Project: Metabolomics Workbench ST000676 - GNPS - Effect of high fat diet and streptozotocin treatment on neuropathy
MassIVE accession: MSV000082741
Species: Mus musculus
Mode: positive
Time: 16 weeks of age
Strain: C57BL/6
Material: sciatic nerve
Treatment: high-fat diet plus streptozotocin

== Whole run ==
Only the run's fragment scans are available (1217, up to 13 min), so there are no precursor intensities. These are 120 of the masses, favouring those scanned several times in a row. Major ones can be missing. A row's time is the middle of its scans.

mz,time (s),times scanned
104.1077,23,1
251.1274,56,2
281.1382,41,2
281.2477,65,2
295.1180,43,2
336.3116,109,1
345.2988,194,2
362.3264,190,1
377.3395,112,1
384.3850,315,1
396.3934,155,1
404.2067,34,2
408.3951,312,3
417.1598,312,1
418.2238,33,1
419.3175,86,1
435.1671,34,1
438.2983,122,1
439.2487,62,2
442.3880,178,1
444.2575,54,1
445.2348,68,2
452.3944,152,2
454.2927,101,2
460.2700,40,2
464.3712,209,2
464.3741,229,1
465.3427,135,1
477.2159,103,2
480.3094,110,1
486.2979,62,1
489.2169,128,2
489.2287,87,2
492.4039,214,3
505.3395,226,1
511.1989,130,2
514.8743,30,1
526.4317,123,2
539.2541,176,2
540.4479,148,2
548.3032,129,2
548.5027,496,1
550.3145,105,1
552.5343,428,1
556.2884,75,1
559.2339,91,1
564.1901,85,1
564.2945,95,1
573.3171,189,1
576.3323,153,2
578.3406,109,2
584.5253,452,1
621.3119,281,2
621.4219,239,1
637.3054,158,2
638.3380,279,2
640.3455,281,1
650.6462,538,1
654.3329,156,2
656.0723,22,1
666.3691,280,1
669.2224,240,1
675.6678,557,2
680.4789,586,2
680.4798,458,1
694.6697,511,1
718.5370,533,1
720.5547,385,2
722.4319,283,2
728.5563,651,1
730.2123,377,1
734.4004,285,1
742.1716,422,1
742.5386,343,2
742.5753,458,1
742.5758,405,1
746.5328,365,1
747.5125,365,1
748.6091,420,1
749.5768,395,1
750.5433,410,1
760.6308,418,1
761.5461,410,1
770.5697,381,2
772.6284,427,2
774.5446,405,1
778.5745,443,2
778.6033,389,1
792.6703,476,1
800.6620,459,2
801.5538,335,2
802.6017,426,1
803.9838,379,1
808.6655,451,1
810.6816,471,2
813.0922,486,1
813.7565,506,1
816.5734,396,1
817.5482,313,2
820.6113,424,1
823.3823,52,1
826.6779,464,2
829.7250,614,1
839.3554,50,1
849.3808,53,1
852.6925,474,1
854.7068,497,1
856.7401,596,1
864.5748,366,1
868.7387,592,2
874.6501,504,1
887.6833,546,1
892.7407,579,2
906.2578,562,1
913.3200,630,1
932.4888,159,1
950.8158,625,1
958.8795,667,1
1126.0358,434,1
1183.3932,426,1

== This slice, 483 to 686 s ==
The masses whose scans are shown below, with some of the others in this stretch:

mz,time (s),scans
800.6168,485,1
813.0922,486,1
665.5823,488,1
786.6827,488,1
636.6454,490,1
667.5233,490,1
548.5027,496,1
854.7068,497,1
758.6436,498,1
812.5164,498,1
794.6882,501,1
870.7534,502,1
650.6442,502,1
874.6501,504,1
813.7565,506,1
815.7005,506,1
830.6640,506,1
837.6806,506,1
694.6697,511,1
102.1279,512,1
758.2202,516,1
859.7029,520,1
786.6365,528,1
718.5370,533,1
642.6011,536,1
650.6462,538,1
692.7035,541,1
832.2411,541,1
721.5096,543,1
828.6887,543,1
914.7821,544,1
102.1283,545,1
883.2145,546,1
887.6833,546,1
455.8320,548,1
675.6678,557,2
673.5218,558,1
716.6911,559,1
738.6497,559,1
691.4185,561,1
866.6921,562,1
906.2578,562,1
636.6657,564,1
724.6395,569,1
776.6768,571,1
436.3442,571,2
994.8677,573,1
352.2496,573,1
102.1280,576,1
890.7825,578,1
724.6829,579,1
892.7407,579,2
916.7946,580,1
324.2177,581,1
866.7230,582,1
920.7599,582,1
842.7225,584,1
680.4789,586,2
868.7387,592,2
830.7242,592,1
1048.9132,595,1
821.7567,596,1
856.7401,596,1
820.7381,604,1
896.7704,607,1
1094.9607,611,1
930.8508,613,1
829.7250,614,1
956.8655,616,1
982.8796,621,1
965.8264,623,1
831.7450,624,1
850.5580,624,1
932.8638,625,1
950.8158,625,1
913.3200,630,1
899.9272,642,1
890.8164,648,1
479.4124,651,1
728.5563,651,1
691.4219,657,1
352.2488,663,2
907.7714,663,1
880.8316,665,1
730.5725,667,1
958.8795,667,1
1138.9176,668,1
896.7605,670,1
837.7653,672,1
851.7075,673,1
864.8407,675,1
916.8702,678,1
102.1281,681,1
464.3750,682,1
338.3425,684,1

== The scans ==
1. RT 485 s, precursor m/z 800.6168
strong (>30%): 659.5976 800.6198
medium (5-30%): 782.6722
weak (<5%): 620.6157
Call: Fragments are those of a phosphatidylethanolamine. Mass fits PE 40:2, C45H86NO8P, as [M+H]+. Sum composition; the individual chains are not resolved.
Peaks:
- 659.5976 = C43H79O4+ (C2H8NO4P lost)
- 800.6198 = C45H87NO8P+ (precursor)

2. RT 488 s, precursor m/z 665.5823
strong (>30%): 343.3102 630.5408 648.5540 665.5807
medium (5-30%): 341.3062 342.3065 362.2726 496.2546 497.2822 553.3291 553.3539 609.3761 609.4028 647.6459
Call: Ranked ion formulas (unconfirmed): C40H77N2O5+ 0.39. Precursor loses NH3 to 648.5540.

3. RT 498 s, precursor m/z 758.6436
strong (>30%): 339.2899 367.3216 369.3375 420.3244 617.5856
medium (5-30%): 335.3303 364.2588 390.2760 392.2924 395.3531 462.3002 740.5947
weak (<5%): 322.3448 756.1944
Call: Ranked ion formulas (unconfirmed): C44H89NO6P+ 0.62. Assuming C44H89NO6P+: fragment formulas: 617.5856 C41H77O3+, 462.3002 C23H45NO6P+, 420.3244 C22H47NO4P+, 395.3531 C25H47O3+, 369.3375 C23H45O3+, 367.3216 C23H43O3+, 364.2588 C18H39NO4P+, 339.2899 C21H39O3+, 335.3303 C23H43O+, 322.3448 C22H44N+.

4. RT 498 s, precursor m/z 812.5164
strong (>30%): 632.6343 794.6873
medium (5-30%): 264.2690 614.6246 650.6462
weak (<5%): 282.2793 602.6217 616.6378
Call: Best ion formula, uncertain: C43H74NO13+. Much of the strong signal is not assigned to this ion.

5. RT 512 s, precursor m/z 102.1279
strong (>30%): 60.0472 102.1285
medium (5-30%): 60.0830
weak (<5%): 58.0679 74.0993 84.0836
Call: Best ion formula, uncertain: C6H16N+.

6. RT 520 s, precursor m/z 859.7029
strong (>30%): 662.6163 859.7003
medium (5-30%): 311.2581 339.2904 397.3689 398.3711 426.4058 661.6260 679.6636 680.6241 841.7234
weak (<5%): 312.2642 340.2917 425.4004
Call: A weak lead: PC 41:1, C49H96NO8P, [M+H]+. What was isolated is the M+1 isotope of that ion. Estimated probability 0.61.

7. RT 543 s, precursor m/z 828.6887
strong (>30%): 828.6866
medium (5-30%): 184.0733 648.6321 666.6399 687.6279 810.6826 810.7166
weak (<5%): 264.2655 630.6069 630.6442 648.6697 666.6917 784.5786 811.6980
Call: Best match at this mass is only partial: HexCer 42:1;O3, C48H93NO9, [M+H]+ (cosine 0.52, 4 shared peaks).

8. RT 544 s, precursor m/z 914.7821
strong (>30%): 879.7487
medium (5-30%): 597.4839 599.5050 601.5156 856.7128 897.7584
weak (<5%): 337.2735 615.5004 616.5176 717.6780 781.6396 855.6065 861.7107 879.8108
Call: The ion is C57H104NO7+.

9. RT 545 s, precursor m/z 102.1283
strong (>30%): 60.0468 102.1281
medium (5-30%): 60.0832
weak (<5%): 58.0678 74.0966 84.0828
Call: Best ion formula, uncertain: C6H16N+.

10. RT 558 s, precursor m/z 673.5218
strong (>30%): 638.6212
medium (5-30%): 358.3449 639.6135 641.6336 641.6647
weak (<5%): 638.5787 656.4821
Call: Reads as inorganic or metal-containing ion. This scan alone may not settle the call. Estimated probability 0.78.

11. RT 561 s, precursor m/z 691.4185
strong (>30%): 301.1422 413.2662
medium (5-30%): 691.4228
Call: Best ion formula, uncertain: C40H60NaO8+. Estimated probability 0.59.

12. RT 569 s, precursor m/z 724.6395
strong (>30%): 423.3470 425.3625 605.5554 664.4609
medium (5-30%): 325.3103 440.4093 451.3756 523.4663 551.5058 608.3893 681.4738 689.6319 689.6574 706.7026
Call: Best ion formula, uncertain: C44H86NO6+. This scan alone may not settle the call. Estimated probability 0.51.
Peaks:
- 325.3103 = C21H41O2+
- 423.3470 = C26H47O4+
- 425.3625 = C26H49O4+
- 440.4093 = C27H54NO3+
- 451.3756 = C28H51O4+
- 551.5058 = C35H67O4+ (C9H19NO2 lost)
- 605.5554 = C42H71NO+•
- 689.6319 = C44H83NO4+•

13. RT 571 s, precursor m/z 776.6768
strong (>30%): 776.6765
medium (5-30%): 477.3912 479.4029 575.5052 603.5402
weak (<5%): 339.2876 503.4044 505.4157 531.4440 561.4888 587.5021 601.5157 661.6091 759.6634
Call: Best ion formula, uncertain: C48H90NO6+. Estimated probability 0.86. Class: Glycerolipids.
Peaks:
- 339.2876 = C21H39O3+
- 477.3912 = C30H53O4+
- 561.4888 = C36H65O4+
- 575.5052 = C37H67O4+
- 587.5021 = C38H67O4+ (C10H23NO2 lost)
- 601.5157 = C39H69O4+ (C9H21NO2 lost)
- 661.6091 = C43H81O4+ (C5H9NO2 lost)
- 776.6765 = C48H90NO6+ (precursor)

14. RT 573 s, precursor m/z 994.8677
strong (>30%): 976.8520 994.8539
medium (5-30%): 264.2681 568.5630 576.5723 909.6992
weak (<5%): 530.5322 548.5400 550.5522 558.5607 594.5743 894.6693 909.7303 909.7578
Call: C60H116NO9+; most likely C60H115NO9 as [M+H]+. No structure assigned. Estimated probability 0.89.
Candidates for C60H115NO9 [M+H]+, with the chance of each:
- CCCCCCCCCCCCCC=CC(O)C(COC1OC(CO)C(O)C(O)C1OC(=O)CCCCCCCCCCCCCCC)NC(=O)CCCCCCCCCCCCCCCCCCC (in silico): 17%
- CCCCCCCCCCCCCC=CC(O)C(COC1OC(COC(=O)CCCCCCCCCCCCCCC)C(O)C(O)C1O)NC(=O)CCCCCCCCCCCCCCCCCCC (in silico): 4%
- other: 79%
Peaks:
- 264.2681 = C18H34N+
- 548.5400 = C36H70NO2+
- 558.5607 = C38H72NO+
- 568.5630 = C36H74NO3+
- 576.5723 = C38H74NO2+
- 976.8520 = C60H114NO8+ (H2O lost)
- 994.8539 = C60H116NO9+ (precursor)

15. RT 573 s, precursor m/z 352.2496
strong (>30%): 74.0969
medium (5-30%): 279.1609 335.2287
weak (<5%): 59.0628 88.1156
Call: Best ion formula, uncertain: C20H34NO4+. Estimated probability 0.75.
Peaks:
- 74.0969 = C4H12N+

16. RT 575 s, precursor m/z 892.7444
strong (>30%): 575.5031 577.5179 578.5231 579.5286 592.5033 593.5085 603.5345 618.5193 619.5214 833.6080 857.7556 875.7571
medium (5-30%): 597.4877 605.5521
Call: Best ion formula, uncertain: C57H98NO6+. This scan alone may not settle the call. Estimated probability 0.57.
Peaks:
- 575.5031 = C37H67O4+
- 577.5179 = C37H69O4+
- 592.5033 = C37H68O5+•
- 597.4877 = C39H65O4+
- 603.5345 = C39H71O4+

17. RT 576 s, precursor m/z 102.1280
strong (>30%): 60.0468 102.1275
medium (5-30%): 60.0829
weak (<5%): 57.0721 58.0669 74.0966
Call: Best ion formula, uncertain: C6H16N+. Much of the strong signal is not assigned to this ion.

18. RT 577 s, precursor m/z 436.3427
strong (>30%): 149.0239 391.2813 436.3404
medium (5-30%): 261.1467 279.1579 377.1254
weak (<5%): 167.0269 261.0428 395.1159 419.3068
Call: C26H46NO4+; most likely C26H42O4 as [M+NH4]+. No structure assigned. Estimated probability 0.84. Class: Benzene and substituted derivatives.
Peaks:
- 149.0239 = C8H5O3+
- 279.1579 = C16H23O4+ (C10H23N lost)
- 391.2813 = C24H39O4+ (C2H7N lost)
- 436.3404 = C26H46NO4+ (precursor)

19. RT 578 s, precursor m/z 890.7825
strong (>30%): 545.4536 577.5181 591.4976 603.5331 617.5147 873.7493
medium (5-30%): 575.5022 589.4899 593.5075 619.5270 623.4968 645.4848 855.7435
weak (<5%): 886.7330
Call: Best ion formula, uncertain: C55H104NO7+.
Peaks:
- 545.4536 = C35H61O4+
- 575.5022 = C37H67O4+
- 577.5181 = C37H69O4+
- 591.4976 = C37H67O5+
- 603.5331 = C39H71O4+
- 617.5147 = C39H69O5+
- 619.5270 = C39H71O5+
- 855.7435 = C55H99O6+ (H2O + NH3 lost)
- 873.7493 = C55H101O7+ (NH3 lost)

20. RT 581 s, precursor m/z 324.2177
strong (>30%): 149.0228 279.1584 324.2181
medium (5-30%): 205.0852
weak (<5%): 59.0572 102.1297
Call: Best ion formula, uncertain: C18H30NO4+. This scan alone may not settle the call. Estimated probability 0.89.
Peaks:
- 149.0228 = C8H5O3+
- 279.1584 = C16H23O4+ (C2H7N lost)
- 324.2181 = C18H30NO4+ (precursor)

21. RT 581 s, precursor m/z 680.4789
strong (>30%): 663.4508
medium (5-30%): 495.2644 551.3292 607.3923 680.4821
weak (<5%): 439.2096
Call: Tentatively Tris(2,4-di-tert-butylphenyl)phosphate, CC(C)(C)c1ccc(OP(=O)(Oc2ccc(C(C)(C)C)cc2C(C)(C)C)Oc2ccc(C(C)(C)C)cc2C(C)(C)C)c(C(C)(C)C)c1 (C42H63O4P, [M+NH4]+). Estimated probability 0.61.
Candidates for C42H63O4P [M+NH4]+, with the chance of each:
- Tris(2,4-di-tert-butylphenyl)phosphate, CC(C)(C)c1ccc(OP(=O)(Oc2ccc(C(C)(C)C)cc2C(C)(C)C)Oc2ccc(C(C)(C)C)cc2C(C)(C)C)c(C(C)(C)C)c1: 61%
- tris(3,5-ditert-butylphenyl) phosphate, CC(C)(C)c1cc(OP(=O)(Oc2cc(C(C)(C)C)cc(C(C)(C)C)c2)Oc2cc(C(C)(C)C)cc(C(C)(C)C)c2)cc(C(C)(C)C)c1: 4%
- other: 35%
Peaks:
- 495.2644 = C30H40O4P+ (C12H27N lost)
- 551.3292 = C34H48O4P+ (C8H19N lost)
- 607.3923 = C38H56O4P+ (C4H11N lost)
- 663.4508 = C42H64O4P+ (NH3 lost)
- 680.4821 = C42H67NO4P+ (precursor)

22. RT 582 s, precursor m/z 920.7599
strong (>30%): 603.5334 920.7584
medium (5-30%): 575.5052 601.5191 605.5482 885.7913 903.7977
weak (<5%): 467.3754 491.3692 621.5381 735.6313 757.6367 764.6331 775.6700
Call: Best ion formula, uncertain: C59H100NO6+.

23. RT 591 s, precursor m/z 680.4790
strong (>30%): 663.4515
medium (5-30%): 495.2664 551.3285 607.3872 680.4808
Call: Tentatively Tris(2,4-di-tert-butylphenyl)phosphate, CC(C)(C)c1ccc(OP(=O)(Oc2ccc(C(C)(C)C)cc2C(C)(C)C)Oc2ccc(C(C)(C)C)cc2C(C)(C)C)c(C(C)(C)C)c1 (C42H63O4P, [M+NH4]+). Estimated probability 0.61. Class: Organic phosphoric acids and derivatives.
Candidates for C42H63O4P [M+NH4]+, with the chance of each:
- Tris(2,4-di-tert-butylphenyl)phosphate, CC(C)(C)c1ccc(OP(=O)(Oc2ccc(C(C)(C)C)cc2C(C)(C)C)Oc2ccc(C(C)(C)C)cc2C(C)(C)C)c(C(C)(C)C)c1: 61%
- tris(3,5-ditert-butylphenyl) phosphate, CC(C)(C)c1cc(OP(=O)(Oc2cc(C(C)(C)C)cc(C(C)(C)C)c2)Oc2cc(C(C)(C)C)cc(C(C)(C)C)c2)cc(C(C)(C)C)c1: 4%
- other: 35%
Peaks:
- 495.2664 = C30H40O4P+ (C12H27N lost)
- 551.3285 = C34H48O4P+ (C8H19N lost)
- 607.3872 = C38H56O4P+ (C4H11N lost)
- 663.4515 = C42H64O4P+ (NH3 lost)
- 680.4808 = C42H67NO4P+ (precursor)

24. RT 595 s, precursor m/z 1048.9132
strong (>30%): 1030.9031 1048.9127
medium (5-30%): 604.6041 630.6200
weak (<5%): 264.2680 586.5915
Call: Best ion formula, uncertain: C64H122NO9+. Estimated probability 0.89. Class: Sphingolipids.
Peaks:
- 264.2680 = C18H34N+
- 586.5915 = C40H76NO+
- 604.6041 = C40H78NO2+
- 630.6200 = C42H80NO2+
- 1030.9031 = C64H120NO8+ (H2O lost)
- 1048.9127 = C64H122NO9+ (precursor)

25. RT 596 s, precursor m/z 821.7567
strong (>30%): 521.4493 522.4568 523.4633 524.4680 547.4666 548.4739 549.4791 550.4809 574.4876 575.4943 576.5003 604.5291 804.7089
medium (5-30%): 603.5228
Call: Best ion formula, uncertain: C52H101O6+. This ion alone may not settle the call.

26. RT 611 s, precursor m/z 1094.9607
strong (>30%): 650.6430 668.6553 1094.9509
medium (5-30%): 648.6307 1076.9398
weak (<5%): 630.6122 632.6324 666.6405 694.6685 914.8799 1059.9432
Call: C66H128NO10+; most likely C66H127NO10 as [M+H]+. No structure assigned. This scan alone may not settle the call. Estimated probability 0.76.
Peaks:
- 648.6307 = C42H82NO3+
- 650.6430 = C42H84NO3+
- 666.6405 = C42H84NO4+
- 668.6553 = C42H86NO4+
- 694.6685 = C44H88NO4+
- 1076.9398 = C66H126NO9+ (H2O lost)
- 1094.9509 = C66H128NO10+ (precursor)

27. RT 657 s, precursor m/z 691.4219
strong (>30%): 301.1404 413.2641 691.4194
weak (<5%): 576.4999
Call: Best ion formula, uncertain: C40H60NaO8+. This scan alone may not settle the call. Estimated probability 0.84.
Peaks:
- 301.1404 = C16H22NaO4+
- 413.2641 = C24H38NaO4+
- 691.4194 = C40H60NaO8+ (precursor)

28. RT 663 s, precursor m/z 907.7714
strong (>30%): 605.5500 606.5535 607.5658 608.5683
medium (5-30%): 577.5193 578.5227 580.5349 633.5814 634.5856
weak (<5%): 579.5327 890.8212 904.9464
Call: Best ion formula, uncertain: C57H104NaO6+. The call may need more than this one scan. Estimated probability 0.67.

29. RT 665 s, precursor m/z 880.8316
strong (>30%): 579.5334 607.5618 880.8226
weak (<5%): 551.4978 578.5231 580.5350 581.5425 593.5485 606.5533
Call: Lipid: TG 52:0 (C55H106O6, [M+NH4]+). Only the total of carbons and double bonds is known.
Peaks:
- 579.5334 = C37H71O4+
- 593.5485 = C38H73O4+
- 607.5618 = C39H75O4+
- 880.8226 = C55H110NO6+ (precursor)

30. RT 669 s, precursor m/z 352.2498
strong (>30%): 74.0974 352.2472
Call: Best ion formula, uncertain: C20H34NO4+. This scan alone may not settle the call.

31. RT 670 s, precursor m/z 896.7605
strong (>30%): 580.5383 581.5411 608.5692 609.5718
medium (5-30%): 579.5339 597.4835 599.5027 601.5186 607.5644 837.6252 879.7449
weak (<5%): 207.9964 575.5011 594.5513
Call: Best ion formula, uncertain: C55H103NNaO6+. This ion alone may not settle the call. Estimated probability 0.64.
Peaks:
- 580.5383 = C38H71NNaO+
- 597.4835 = C37H66NaO4+
- 608.5692 = C40H75NNaO+
- 879.7449 = C55H100NaO6+ (NH3 lost)

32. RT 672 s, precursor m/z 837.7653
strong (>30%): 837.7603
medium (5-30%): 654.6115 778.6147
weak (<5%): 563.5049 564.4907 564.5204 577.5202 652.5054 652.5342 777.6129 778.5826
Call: Best ion formula, uncertain: C51H101N2O6+. This ion alone may not settle the call.

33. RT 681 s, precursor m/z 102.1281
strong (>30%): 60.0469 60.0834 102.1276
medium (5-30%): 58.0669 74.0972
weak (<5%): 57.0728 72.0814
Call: Best ion formula, uncertain: C6H16N+.

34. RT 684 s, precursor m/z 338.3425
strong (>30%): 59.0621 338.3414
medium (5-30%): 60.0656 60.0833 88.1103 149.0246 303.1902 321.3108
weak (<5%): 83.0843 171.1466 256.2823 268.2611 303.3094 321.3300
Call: The ion is C22H44NO+. This scan alone may not settle the call.

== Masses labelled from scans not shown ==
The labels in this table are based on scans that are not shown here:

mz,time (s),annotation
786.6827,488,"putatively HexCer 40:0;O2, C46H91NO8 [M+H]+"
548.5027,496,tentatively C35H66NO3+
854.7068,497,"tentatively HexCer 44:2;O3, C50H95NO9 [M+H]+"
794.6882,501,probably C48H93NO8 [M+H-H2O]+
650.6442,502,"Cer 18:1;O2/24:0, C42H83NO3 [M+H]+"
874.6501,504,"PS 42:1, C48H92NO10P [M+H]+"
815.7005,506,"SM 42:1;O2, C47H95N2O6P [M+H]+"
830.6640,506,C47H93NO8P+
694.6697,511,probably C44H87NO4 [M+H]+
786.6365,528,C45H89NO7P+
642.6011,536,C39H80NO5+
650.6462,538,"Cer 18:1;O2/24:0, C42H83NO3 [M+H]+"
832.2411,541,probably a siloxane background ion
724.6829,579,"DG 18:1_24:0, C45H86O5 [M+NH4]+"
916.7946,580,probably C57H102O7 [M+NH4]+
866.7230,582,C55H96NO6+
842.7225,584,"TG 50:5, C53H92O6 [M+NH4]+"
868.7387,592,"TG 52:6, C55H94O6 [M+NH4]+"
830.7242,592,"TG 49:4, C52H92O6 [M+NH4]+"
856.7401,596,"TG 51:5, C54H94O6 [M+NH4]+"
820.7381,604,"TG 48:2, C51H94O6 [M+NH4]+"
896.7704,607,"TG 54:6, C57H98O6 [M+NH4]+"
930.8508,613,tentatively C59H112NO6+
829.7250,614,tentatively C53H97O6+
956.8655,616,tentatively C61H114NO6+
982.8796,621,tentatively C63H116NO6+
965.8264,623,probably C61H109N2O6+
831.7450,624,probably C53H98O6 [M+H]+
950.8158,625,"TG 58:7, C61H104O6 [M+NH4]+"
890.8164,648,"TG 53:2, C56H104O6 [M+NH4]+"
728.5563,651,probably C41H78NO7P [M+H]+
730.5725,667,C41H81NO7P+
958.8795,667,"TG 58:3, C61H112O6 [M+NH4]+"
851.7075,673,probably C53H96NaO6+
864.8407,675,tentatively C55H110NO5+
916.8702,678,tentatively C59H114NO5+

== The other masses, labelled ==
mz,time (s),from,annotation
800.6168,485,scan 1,"PE 40:2, C45H86NO8P [M+H]+"
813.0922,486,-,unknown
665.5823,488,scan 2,unknown
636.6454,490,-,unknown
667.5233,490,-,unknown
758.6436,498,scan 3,unknown
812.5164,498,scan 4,tentatively C43H74NO13+ (the spectrum may be mixed)
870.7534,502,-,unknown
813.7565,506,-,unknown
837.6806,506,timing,probably [M+Na]+ of the molecule that gives 815.7005 (SM 42:1;O2)
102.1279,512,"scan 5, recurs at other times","tentatively C6H16N+ (perhaps background, or a peak's tail)"
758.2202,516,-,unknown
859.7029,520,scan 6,perhaps an isotope peak of C49H97NO8P+
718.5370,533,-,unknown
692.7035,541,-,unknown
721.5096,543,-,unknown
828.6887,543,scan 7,unknown
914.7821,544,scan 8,probably C57H104NO7+
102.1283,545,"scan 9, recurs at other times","tentatively C6H16N+ (perhaps background, or a peak's tail)"
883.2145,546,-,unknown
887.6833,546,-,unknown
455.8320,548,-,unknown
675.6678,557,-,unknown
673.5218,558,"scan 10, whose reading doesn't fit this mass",unknown
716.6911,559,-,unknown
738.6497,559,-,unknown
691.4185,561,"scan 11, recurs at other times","tentatively C40H60NaO8+ (perhaps background, or a peak's tail)"
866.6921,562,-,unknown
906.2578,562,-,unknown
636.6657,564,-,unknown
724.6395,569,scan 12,tentatively C44H86NO6+
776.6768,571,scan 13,tentatively C48H90NO6+
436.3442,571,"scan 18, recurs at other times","probably C26H42O4 [M+NH4]+ (perhaps background, or a peak's tail)"
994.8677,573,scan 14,probably C60H115NO9 [M+H]+
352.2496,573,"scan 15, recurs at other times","tentatively C20H34NO4+ (perhaps background, or a peak's tail)"
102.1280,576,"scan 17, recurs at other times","tentatively C6H16N+ (the spectrum may be mixed) (perhaps background, or a peak's tail)"
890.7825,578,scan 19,tentatively C55H104NO7+
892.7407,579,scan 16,tentatively C57H98NO6+
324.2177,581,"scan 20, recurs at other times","tentatively C18H30NO4+ (perhaps background, or a peak's tail)"
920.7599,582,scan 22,perhaps an isotope peak of C59H100NO6+
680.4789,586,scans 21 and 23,"tentatively Tris(2,4-di-tert-butylphenyl)phosphate, C42H63O4P [M+NH4]+, usually a lab contaminant"
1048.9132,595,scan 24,tentatively C64H122NO9+
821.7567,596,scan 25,tentatively C52H101O6+
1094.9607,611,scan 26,probably C66H127NO10 [M+H]+
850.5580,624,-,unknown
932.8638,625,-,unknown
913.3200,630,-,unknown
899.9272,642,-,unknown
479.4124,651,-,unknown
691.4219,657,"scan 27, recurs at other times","tentatively C40H60NaO8+ (perhaps background, or a peak's tail)"
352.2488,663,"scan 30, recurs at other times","tentatively C20H34NO4+ (perhaps background, or a peak's tail)"
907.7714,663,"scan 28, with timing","tentatively C57H104NaO6+, though it may just be [M+2Na-H]+ of the molecule that gives 880.8316 (TG 52:0)"
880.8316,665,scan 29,"TG 52:0, C55H106O6 [M+NH4]+"
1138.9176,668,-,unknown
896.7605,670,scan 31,tentatively C55H103NNaO6+
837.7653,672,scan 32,tentatively C51H101N2O6+
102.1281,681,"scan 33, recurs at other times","tentatively C6H16N+ (perhaps background, or a peak's tail)"
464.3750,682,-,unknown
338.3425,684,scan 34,probably C22H44NO+

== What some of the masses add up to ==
- At 506 s, 2 masses probably come from one molecule, SM 42:1;O2 (C47H95N2O6P): 815.7005 [M+H]+ and 837.6806 [M+Na]+.